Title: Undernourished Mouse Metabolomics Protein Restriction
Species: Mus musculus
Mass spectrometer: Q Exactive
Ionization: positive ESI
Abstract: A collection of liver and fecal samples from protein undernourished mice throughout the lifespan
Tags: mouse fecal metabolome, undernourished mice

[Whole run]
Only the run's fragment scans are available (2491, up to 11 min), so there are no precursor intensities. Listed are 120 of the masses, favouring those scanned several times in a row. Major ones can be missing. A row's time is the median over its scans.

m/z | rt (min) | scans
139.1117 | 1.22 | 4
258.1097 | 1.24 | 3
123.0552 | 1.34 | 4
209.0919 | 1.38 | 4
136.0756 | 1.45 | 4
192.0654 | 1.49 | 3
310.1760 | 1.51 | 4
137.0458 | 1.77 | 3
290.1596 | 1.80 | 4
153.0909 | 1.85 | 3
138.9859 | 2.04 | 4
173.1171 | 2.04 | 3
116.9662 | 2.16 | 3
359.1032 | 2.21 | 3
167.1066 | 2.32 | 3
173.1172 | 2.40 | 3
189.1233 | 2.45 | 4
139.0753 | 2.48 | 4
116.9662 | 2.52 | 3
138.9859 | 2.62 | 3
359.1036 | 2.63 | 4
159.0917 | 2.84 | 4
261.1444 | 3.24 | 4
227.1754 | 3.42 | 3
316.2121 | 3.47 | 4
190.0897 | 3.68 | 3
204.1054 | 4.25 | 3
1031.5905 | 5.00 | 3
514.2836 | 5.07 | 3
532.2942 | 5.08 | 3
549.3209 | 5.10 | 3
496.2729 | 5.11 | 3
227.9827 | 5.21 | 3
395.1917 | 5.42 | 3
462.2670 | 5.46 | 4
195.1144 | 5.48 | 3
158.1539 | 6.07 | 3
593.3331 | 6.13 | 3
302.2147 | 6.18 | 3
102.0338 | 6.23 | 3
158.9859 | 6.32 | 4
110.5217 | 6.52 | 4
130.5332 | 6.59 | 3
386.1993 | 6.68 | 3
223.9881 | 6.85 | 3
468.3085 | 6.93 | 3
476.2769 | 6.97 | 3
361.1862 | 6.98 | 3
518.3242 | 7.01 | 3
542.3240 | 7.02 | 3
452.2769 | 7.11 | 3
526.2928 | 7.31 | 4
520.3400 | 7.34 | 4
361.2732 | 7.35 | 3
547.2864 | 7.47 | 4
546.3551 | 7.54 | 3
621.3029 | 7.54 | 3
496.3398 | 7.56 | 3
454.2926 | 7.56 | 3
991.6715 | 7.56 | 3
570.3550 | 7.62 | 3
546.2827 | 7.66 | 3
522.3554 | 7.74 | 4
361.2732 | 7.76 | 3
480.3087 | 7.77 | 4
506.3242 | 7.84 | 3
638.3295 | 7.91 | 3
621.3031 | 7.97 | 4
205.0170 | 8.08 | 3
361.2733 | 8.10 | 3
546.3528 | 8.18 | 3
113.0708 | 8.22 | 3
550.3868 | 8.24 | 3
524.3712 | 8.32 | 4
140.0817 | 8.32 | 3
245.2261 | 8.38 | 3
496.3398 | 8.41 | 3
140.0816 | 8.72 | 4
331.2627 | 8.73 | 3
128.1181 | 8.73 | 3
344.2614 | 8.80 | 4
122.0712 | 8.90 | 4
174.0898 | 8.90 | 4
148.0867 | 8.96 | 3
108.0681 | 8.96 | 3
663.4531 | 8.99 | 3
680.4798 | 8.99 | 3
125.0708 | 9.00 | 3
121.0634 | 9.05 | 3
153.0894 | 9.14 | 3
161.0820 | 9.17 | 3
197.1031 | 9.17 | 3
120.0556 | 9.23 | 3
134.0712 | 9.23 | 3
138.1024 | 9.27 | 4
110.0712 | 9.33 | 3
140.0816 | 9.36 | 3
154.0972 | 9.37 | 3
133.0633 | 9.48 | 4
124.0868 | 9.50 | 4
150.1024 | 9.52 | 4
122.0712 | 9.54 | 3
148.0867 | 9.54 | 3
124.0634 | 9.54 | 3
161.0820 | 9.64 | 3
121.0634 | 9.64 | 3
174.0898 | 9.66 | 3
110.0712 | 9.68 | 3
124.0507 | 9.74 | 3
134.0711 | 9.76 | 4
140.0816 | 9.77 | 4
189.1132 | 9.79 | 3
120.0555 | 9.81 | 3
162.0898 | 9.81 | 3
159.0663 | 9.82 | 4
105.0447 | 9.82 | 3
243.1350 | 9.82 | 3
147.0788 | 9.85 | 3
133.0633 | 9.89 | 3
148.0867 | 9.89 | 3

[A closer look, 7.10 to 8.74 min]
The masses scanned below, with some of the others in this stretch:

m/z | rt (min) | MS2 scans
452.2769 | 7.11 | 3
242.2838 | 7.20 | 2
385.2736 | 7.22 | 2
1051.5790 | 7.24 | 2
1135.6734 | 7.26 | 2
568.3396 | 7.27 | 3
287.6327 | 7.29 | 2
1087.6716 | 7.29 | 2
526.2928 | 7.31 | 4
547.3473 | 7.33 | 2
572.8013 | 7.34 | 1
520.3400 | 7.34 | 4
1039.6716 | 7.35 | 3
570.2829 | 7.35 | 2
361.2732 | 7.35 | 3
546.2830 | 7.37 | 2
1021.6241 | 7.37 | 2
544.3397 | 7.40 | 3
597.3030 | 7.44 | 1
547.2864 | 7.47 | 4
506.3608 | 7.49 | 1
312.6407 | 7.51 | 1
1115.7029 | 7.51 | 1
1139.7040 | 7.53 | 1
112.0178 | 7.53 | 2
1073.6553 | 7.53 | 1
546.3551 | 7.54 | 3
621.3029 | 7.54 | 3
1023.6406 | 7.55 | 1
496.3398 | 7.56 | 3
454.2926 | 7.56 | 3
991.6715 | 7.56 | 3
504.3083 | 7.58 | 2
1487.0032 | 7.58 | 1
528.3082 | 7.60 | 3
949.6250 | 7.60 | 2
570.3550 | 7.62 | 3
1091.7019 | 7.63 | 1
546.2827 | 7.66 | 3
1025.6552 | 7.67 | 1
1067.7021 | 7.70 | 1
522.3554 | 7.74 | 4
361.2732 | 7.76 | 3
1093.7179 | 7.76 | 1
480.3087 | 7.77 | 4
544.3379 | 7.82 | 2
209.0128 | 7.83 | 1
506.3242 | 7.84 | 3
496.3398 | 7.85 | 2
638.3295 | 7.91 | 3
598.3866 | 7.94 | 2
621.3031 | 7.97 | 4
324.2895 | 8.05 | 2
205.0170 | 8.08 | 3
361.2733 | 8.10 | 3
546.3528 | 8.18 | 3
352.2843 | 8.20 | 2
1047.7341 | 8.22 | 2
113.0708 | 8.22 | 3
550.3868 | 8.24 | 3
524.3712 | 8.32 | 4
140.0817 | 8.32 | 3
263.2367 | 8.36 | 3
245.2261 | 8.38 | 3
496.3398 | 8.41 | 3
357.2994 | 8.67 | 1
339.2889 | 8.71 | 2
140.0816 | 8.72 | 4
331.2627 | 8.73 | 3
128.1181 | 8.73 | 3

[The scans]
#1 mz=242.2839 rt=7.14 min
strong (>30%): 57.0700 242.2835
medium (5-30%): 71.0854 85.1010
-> Ion formula C16H36N+; adduct and structure open. Class: Organonitrogen compounds.
Fragment ions: 242.2835 C16H36N+ precursor; 85.1010 C6H13+; 71.0854 C5H11+; 57.0700 C4H9+

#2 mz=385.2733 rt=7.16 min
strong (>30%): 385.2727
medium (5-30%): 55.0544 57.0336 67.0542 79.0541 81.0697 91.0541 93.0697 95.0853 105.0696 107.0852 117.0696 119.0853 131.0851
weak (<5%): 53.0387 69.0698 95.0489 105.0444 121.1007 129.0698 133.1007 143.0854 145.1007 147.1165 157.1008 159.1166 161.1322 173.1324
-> Ion formula C25H37O3+; adduct and structure open.
Fragment ions: 385.2727 C25H37O3+ precursor; 173.1324 C13H17+; 161.1322 C12H17+; 159.1166 C12H15+; 157.1008 C12H13+; 147.1165 C11H15+; 145.1007 C11H13+; 143.0854 C11H11+; 133.1007 C10H13+; 131.0851 C10H11+; 129.0698 C10H9+; 121.1007 C9H13+; 119.0853 C9H11+; 117.0696 C9H9+; 107.0852 C8H11+; 105.0696 C8H9+; 95.0853 C7H11+; 95.0489 C6H7O+; 93.0697 C7H9+; 91.0541 C7H7+; 81.0697 C6H9+; 79.0541 C6H7+; 69.0698 C5H9+; 67.0542 C5H7+; 57.0336 C3H5O+; 55.0544 C4H7+; 53.0387 C4H5+

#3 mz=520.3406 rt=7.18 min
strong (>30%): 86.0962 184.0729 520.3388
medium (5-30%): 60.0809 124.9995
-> [M+H]+ of LPC 18:2, C26H50NO7P (rule-based lipid annotation).
Fragment ions: 520.3388 C26H51NO7P+ precursor; 184.0729 C5H15NO4P+; 124.9995 C2H6O4P+; 86.0962 C5H12N+; 60.0809 C3H10N+

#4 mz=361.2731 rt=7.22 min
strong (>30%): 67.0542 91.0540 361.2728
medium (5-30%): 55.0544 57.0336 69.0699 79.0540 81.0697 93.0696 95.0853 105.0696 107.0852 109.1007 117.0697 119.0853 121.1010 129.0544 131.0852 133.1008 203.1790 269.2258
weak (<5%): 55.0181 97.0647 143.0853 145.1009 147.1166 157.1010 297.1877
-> Ion formula C23H37O3+; adduct and structure open.
Fragment ions: 361.2728 C23H37O3+ precursor; 269.2258 C20H29+ (C3H8O3 lost); 203.1790 C15H23+; 157.1010 C12H13+; 147.1166 C11H15+; 145.1009 C11H13+; 143.0853 C11H11+; 133.1008 C10H13+; 131.0852 C10H11+; 129.0544 C6H9O3+; 121.1010 C9H13+; 119.0853 C9H11+; 117.0697 C9H9+; 109.1007 C8H13+; 107.0852 C8H11+; 105.0696 C8H9+; 97.0647 C6H9O+; 95.0853 C7H11+; 93.0696 C7H9+; 91.0540 C7H7+; 81.0697 C6H9+; 79.0540 C6H7+; 69.0699 C5H9+; 67.0542 C5H7+; 57.0336 C3H5O+; 55.0544 C4H7+; 55.0181 C3H3O+

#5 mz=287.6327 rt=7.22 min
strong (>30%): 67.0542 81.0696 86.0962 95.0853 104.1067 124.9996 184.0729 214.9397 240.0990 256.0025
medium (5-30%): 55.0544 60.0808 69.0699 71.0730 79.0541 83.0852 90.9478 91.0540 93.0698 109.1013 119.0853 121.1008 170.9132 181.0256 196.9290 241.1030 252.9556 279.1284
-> By mass alone: 86.0962 C5H12N+, 83.0852 C6H11+, 81.0696 C6H9+, 79.0541 C6H7+, 69.0699 C5H9+, 67.0542 C5H7+, 60.0808 C3H10N+, 55.0544 C4H7+.

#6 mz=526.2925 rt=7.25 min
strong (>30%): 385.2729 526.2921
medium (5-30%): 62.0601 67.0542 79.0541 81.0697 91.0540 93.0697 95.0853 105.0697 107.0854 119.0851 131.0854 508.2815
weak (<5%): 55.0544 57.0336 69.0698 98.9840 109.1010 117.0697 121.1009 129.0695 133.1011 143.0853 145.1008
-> LPE 22:6, C27H44NO7P, [M+H]+; lysophosphatidylethanolamine by its class-specific fragments.
Fragment ions: 526.2921 C27H45NO7P+ precursor; 508.2815 C27H43NO6P+ (H2O lost); 385.2729 C25H37O3+; 145.1008 C11H13+; 143.0853 C11H11+; 133.1011 C10H13+; 131.0854 C10H11+; 129.0695 C10H9+; 121.1009 C9H13+; 119.0851 C9H11+; 117.0697 C9H9+; 109.1010 C8H13+; 107.0854 C8H11+; 105.0697 C8H9+; 98.9840 H4O4P+; 95.0853 C7H11+; 93.0697 C7H9+; 91.0540 C7H7+; 81.0697 C6H9+; 79.0541 C6H7+; 69.0698 C5H9+; 67.0542 C5H7+; 62.0601 C2H8NO+; 57.0336 C3H5O+; 55.0544 C4H7+

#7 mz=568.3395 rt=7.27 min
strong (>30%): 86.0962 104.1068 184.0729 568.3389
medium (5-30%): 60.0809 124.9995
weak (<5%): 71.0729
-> [M+H]+ of LPC 22:6, C30H50NO7P (rule-based lipid annotation).
Fragment ions: 568.3389 C30H51NO7P+ precursor; 184.0729 C5H15NO4P+; 124.9995 C2H6O4P+; 104.1068 C5H14NO+; 86.0962 C5H12N+; 60.0809 C3H10N+

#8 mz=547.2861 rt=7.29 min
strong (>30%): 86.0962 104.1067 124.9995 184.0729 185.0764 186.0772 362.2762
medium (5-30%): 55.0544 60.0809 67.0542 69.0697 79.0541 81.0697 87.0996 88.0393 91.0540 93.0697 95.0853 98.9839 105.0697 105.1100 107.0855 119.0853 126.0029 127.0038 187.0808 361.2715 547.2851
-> By mass alone: 119.0853 C9H11+, 107.0855 C8H11+, 105.0697 C8H9+, 104.1067 C5H14NO+, 95.0853 C7H11+, 93.0697 C7H9+, 91.0540 C7H7+, 88.0393 C3H6NO2+, 86.0962 C5H12N+, 81.0697 C6H9+, 79.0541 C6H7+, 69.0697 C5H9+, 67.0542 C5H7+, 60.0809 C3H10N+, 55.0544 C4H7+.

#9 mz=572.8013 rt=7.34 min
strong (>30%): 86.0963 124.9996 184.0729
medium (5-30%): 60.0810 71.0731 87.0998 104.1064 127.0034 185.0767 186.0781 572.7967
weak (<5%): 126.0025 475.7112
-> By mass alone: 104.1064 C5H14NO+, 86.0963 C5H12N+, 60.0810 C3H10N+.

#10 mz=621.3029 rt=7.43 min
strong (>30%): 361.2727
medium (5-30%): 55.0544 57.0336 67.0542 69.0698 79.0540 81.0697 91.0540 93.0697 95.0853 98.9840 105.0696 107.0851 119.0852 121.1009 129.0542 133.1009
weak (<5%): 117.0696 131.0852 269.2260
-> A weak lead: LPI 20:4, C29H49O12P, [M+H]+.
Fragment ions: 361.2727 C23H37O3+; 269.2260 C20H29+; 133.1009 C10H13+; 131.0852 C10H11+; 129.0542 C6H9O3+; 121.1009 C9H13+; 119.0852 C9H11+; 117.0696 C9H9+; 107.0851 C8H11+; 105.0696 C8H9+; 98.9840 H4O4P+; 95.0853 C7H11+; 93.0697 C7H9+; 91.0540 C7H7+; 81.0697 C6H9+; 79.0540 C6H7+; 69.0698 C5H9+; 67.0542 C5H7+; 57.0336 C3H5O+; 55.0544 C4H7+

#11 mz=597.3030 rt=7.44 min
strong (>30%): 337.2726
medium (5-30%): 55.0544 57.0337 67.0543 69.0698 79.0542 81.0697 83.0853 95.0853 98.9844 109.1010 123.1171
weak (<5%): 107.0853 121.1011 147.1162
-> A weak lead: LPI 18:2, C27H49O12P, [M+H]+.
Fragment ions: 337.2726 C21H37O3+; 147.1162 C11H15+; 123.1171 C9H15+; 121.1011 C9H13+; 109.1010 C8H13+; 107.0853 C8H11+; 98.9844 H4O4P+; 95.0853 C7H11+; 83.0853 C6H11+; 81.0697 C6H9+; 79.0542 C6H7+; 69.0698 C5H9+; 67.0543 C5H7+; 57.0337 C3H5O+; 55.0544 C4H7+

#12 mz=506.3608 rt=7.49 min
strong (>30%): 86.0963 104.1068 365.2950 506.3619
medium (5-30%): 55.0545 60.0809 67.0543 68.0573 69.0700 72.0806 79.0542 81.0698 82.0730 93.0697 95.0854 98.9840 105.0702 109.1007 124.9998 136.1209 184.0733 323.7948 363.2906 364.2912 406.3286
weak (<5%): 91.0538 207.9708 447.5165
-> C26H53NO6P+; most likely C26H52NO6P as [M+H]+. No structure assigned. Class: Glycerophospholipids.
Fragment ions: 506.3619 C26H53NO6P+ precursor; 184.0733 C5H15NO4P+; 124.9998 C2H6O4P+; 109.1007 C8H13+; 105.0702 C8H9+; 104.1068 C5H14NO+; 98.9840 H4O4P+; 95.0854 C7H11+; 93.0697 C7H9+; 91.0538 C7H7+; 86.0963 C5H12N+; 81.0698 C6H9+; 79.0542 C6H7+; 72.0806 C4H10N+; 69.0700 C5H9+; 67.0543 C5H7+; 60.0809 C3H10N+; 55.0545 C4H7+

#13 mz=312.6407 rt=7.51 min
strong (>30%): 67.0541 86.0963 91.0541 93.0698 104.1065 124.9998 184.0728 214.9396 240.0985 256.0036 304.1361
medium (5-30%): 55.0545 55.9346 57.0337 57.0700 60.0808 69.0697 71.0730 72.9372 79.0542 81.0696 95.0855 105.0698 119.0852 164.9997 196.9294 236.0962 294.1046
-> By mass alone: 105.0698 C8H9+, 104.1065 C5H14NO+, 95.0855 C7H11+, 93.0698 C7H9+, 91.0541 C7H7+, 86.0963 C5H12N+, 81.0696 C6H9+, 79.0542 C6H7+, 69.0697 C5H9+, 67.0541 C5H7+, 60.0808 C3H10N+, 57.0700 C4H9+, 57.0337 C3H5O+, 55.0545 C4H7+.

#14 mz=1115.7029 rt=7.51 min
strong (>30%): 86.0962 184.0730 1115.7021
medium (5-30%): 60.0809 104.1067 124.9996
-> By mass alone: 104.1067 C5H14NO+, 86.0962 C5H12N+, 60.0809 C3H10N+.

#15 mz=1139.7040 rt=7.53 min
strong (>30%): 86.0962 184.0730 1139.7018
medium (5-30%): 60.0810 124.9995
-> Tentative composition C60H105N2O14P2+.
Fragment ions: 1139.7018 C60H105N2O14P2+ precursor; 184.0730 C5H15NO4P+; 124.9995 C2H6O4P+; 86.0962 C5H12N+; 60.0810 C3H10N+

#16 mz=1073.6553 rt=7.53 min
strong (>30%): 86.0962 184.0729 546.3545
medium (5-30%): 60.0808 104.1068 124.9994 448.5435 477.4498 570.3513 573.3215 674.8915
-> By mass alone: 104.1068 C5H14NO+, 86.0962 C5H12N+, 60.0808 C3H10N+.

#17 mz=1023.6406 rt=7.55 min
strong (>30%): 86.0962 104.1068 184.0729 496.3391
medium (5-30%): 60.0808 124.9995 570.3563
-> By mass alone: 104.1068 C5H14NO+, 86.0962 C5H12N+, 60.0808 C3H10N+.

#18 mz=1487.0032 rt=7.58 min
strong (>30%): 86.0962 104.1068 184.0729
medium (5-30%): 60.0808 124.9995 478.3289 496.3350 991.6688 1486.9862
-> By mass alone: 104.1068 C5H14NO+, 86.0962 C5H12N+, 60.0808 C3H10N+.

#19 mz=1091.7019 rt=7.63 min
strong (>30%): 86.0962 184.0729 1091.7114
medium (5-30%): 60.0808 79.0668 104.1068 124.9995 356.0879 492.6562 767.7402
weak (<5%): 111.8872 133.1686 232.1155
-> Likely the lipid LPC 20:3 (C28H52NO7P, [2M+H]+). This ion alone may not settle the call.
Fragment ions: 1091.7114 C56H105N2O14P2+ precursor; 356.0879 C15H19NO7P+; 184.0729 C5H15NO4P+; 124.9995 C2H6O4P+; 104.1068 C5H14NO+; 86.0962 C5H12N+; 60.0808 C3H10N+

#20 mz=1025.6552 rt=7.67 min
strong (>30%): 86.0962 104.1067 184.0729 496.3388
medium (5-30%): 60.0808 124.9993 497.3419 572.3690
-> By mass alone: 104.1067 C5H14NO+, 86.0962 C5H12N+, 60.0808 C3H10N+.

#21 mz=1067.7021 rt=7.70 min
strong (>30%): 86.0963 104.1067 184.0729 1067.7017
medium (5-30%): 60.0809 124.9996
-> By mass alone: 104.1067 C5H14NO+, 86.0963 C5H12N+, 60.0809 C3H10N+.

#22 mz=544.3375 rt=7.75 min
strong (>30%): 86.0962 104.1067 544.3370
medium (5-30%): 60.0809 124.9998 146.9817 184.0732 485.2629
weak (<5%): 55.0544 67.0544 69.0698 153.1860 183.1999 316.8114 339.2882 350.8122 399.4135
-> C26H52NNaO7P+; most likely C26H52NO7P as [M+Na]+. No structure assigned. Class: Glycerophospholipids.
Fragment ions: 544.3370 C26H52NNaO7P+ precursor; 485.2629 C23H43NaO7P+ (C3H9N lost); 339.2882 C21H39O3+; 146.9817 C2H5NaO4P+; 104.1067 C5H14NO+; 86.0962 C5H12N+; 69.0698 C5H9+; 67.0544 C5H7+; 60.0809 C3H10N+; 55.0544 C4H7+

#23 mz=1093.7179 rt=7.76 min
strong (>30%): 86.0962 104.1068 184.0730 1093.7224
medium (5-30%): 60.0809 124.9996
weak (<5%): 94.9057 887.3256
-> By mass alone: 104.1068 C5H14NO+, 86.0962 C5H12N+, 60.0809 C3H10N+.

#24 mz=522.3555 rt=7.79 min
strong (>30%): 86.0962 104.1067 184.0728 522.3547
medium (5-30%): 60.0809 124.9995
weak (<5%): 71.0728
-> Appears at about the same time as scan 22, and the two masses fit one molecule, C26H52NO7P, as [M+Na]+ there and [M+H]+ here. Lipid: LPC 18:1 (C26H52NO7P, [M+H]+). Double-bond position and branching are not determined.
Fragment ions: 522.3547 C26H53NO7P+ precursor; 184.0728 C5H15NO4P+; 124.9995 C2H6O4P+; 104.1067 C5H14NO+; 86.0962 C5H12N+; 60.0809 C3H10N+

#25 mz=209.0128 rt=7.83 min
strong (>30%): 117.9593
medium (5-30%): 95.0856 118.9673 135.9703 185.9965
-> Likely inorganic or metal-containing ion.

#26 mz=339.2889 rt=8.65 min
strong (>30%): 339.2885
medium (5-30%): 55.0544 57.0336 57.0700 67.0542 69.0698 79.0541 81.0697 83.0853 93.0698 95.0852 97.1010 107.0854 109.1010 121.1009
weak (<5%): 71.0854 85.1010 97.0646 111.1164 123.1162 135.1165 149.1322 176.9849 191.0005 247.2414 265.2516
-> Ion formula C21H39O3+; adduct and structure open. Class: Glycerolipids.
Fragment ions: 339.2885 C21H39O3+ precursor; 265.2516 C18H33O+ (C3H6O2 lost); 247.2414 C18H31+ (C3H8O3 lost); 149.1322 C11H17+; 135.1165 C10H15+; 123.1162 C9H15+; 121.1009 C9H13+; 111.1164 C8H15+; 109.1010 C8H13+; 107.0854 C8H11+; 97.1010 C7H13+; 97.0646 C6H9O+; 95.0852 C7H11+; 93.0698 C7H9+; 85.1010 C6H13+; 83.0853 C6H11+; 81.0697 C6H9+; 79.0541 C6H7+; 71.0854 C5H11+; 69.0698 C5H9+; 67.0542 C5H7+; 57.0700 C4H9+; 57.0336 C3H5O+; 55.0544 C4H7+

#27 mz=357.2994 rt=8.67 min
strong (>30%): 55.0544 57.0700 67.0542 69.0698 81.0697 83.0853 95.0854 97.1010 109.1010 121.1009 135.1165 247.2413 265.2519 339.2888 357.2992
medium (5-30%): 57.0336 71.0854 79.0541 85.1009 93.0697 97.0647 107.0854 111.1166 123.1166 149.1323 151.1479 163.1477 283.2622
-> Lipid MG 18:1 (C21H40O4, [M+H]+); chains and positions are not fixed.
Fragment ions: 357.2992 C21H41O4+ precursor; 339.2888 C21H39O3+ (H2O lost); 283.2622 C18H35O2+ (C3H6O2 lost); 265.2519 C18H33O+ (C3H8O3 lost); 247.2413 C18H31+; 163.1477 C12H19+; 151.1479 C11H19+; 149.1323 C11H17+; 135.1165 C10H15+; 123.1166 C9H15+; 121.1009 C9H13+; 111.1166 C8H15+; 109.1010 C8H13+; 107.0854 C8H11+; 97.1010 C7H13+; 97.0647 C6H9O+; 95.0854 C7H11+; 93.0697 C7H9+; 85.1009 C6H13+; 83.0853 C6H11+; 81.0697 C6H9+; 79.0541 C6H7+; 71.0854 C5H11+; 69.0698 C5H9+; 67.0542 C5H7+; 57.0700 C4H9+; 57.0336 C3H5O+; 55.0544 C4H7+

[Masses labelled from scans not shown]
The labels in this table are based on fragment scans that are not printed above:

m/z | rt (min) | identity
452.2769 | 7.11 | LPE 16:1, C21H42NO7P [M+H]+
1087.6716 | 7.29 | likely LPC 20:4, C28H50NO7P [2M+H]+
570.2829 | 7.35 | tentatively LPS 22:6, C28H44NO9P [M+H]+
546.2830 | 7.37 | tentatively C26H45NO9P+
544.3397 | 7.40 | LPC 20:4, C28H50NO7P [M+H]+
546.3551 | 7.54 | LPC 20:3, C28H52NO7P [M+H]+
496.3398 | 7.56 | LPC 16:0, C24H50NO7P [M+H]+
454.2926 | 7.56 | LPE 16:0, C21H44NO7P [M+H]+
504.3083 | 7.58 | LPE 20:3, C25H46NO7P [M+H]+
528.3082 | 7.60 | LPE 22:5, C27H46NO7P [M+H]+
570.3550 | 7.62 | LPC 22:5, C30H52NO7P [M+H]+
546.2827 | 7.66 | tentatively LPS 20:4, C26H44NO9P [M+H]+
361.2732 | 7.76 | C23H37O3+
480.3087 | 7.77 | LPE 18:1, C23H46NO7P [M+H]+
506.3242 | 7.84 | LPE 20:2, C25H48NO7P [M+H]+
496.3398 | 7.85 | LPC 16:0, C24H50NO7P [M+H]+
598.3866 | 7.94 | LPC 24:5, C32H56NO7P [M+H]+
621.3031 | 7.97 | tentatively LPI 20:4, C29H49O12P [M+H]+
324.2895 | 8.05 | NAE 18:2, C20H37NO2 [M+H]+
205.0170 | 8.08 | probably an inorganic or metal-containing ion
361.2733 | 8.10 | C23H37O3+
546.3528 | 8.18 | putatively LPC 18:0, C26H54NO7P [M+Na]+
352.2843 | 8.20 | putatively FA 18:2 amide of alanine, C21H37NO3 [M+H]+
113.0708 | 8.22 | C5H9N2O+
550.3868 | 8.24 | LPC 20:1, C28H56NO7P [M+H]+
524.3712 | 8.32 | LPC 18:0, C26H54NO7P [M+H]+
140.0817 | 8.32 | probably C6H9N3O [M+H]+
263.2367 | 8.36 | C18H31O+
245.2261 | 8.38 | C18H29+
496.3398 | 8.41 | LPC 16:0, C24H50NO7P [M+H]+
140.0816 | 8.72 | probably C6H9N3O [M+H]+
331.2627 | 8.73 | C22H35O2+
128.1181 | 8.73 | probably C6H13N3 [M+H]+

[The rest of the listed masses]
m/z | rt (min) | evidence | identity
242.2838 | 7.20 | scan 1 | C16H36N+
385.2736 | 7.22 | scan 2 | C25H37O3+
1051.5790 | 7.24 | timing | probably [2M+H]+ of the molecule that gives 526.2928 (LPE 22:6)
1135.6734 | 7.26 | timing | probably [2M+H]+ of the molecule that gives 568.3396 (LPC 22:6)
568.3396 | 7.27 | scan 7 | LPC 22:6, C30H50NO7P [M+H]+
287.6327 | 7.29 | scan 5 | unassigned
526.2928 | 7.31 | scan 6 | LPE 22:6, C27H44NO7P [M+H]+
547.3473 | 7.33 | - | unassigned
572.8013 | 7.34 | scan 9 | unassigned
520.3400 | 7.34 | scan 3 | LPC 18:2, C26H50NO7P [M+H]+
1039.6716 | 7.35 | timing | probably [2M+H]+ of the molecule that gives 520.3400 (LPC 18:2)
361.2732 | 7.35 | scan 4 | C23H37O3+
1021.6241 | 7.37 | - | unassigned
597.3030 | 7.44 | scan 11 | tentatively LPI 18:2, C27H49O12P [M+H]+
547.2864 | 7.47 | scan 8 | unassigned
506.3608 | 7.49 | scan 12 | probably C26H52NO6P [M+H]+
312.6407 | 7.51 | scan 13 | unassigned
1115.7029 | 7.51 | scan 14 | unassigned
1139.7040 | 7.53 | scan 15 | tentatively C60H105N2O14P2+
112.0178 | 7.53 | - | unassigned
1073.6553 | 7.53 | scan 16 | unassigned
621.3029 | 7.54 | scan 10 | tentatively LPI 20:4, C29H49O12P [M+H]+
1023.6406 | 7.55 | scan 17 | unassigned
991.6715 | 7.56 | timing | probably [2M+H]+ of the molecule that gives 496.3398 (LPC 16:0)
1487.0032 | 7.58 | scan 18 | unassigned
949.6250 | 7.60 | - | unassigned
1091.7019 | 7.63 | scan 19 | likely LPC 20:3, C28H52NO7P [2M+H]+
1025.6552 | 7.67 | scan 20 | unassigned
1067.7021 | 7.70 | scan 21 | unassigned
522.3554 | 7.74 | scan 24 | LPC 18:1, C26H52NO7P [M+H]+
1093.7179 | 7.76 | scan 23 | unassigned
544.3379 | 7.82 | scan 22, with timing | probably [M+Na]+ of the molecule that gives 522.3554 (LPC 18:1)
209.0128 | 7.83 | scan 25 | probably an inorganic or metal-containing ion
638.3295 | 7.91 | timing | probably [M+NH4]+ of the molecule that gives 621.3031 (tentatively LPI 20:4)
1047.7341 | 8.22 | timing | probably [2M+H]+ of the molecule that gives 546.3528 (putatively LPC 18:0)
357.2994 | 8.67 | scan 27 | MG 18:1, C21H40O4 [M+H]+
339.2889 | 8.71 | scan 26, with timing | probably [M+H-H2O]+ of the molecule that gives 357.2994 (MG 18:1)

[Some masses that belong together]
- At 7.27 min, 2 masses probably come from one molecule, LPC 22:6 (C30H50NO7P): 568.3396 [M+H]+ and 1135.6734 [2M+H]+.
- At 7.31 min, 2 masses probably come from one molecule, LPE 22:6 (C27H44NO7P): 526.2928 [M+H]+ and 1051.5790 [2M+H]+.
- At 7.34 min, 2 masses probably come from one molecule, LPC 18:2 (C26H50NO7P): 520.3400 [M+H]+ and 1039.6716 [2M+H]+.
- At 7.56 min, 2 masses probably come from one molecule, LPC 16:0 (C24H50NO7P): 496.3398 [M+H]+ and 991.6715 [2M+H]+.
- At 7.74 min, 2 masses probably come from one molecule, LPC 18:1 (C26H52NO7P): 522.3554 [M+H]+ and 544.3379 [M+Na]+.
- At 7.97 min, 2 masses probably come from one molecule, tentatively LPI 20:4 (C29H49O12P): 621.3031 [M+H]+ and 638.3295 [M+NH4]+.
- At 8.18 min, 2 masses probably come from one molecule, putatively LPC 18:0 (C26H54NO7P): 546.3528 [M+Na]+ and 1047.7341 [2M+H]+.
- At 8.67 min, 2 masses probably come from one molecule, MG 18:1 (C21H40O4): 357.2994 [M+H]+ and 339.2889 [M+H-H2O]+.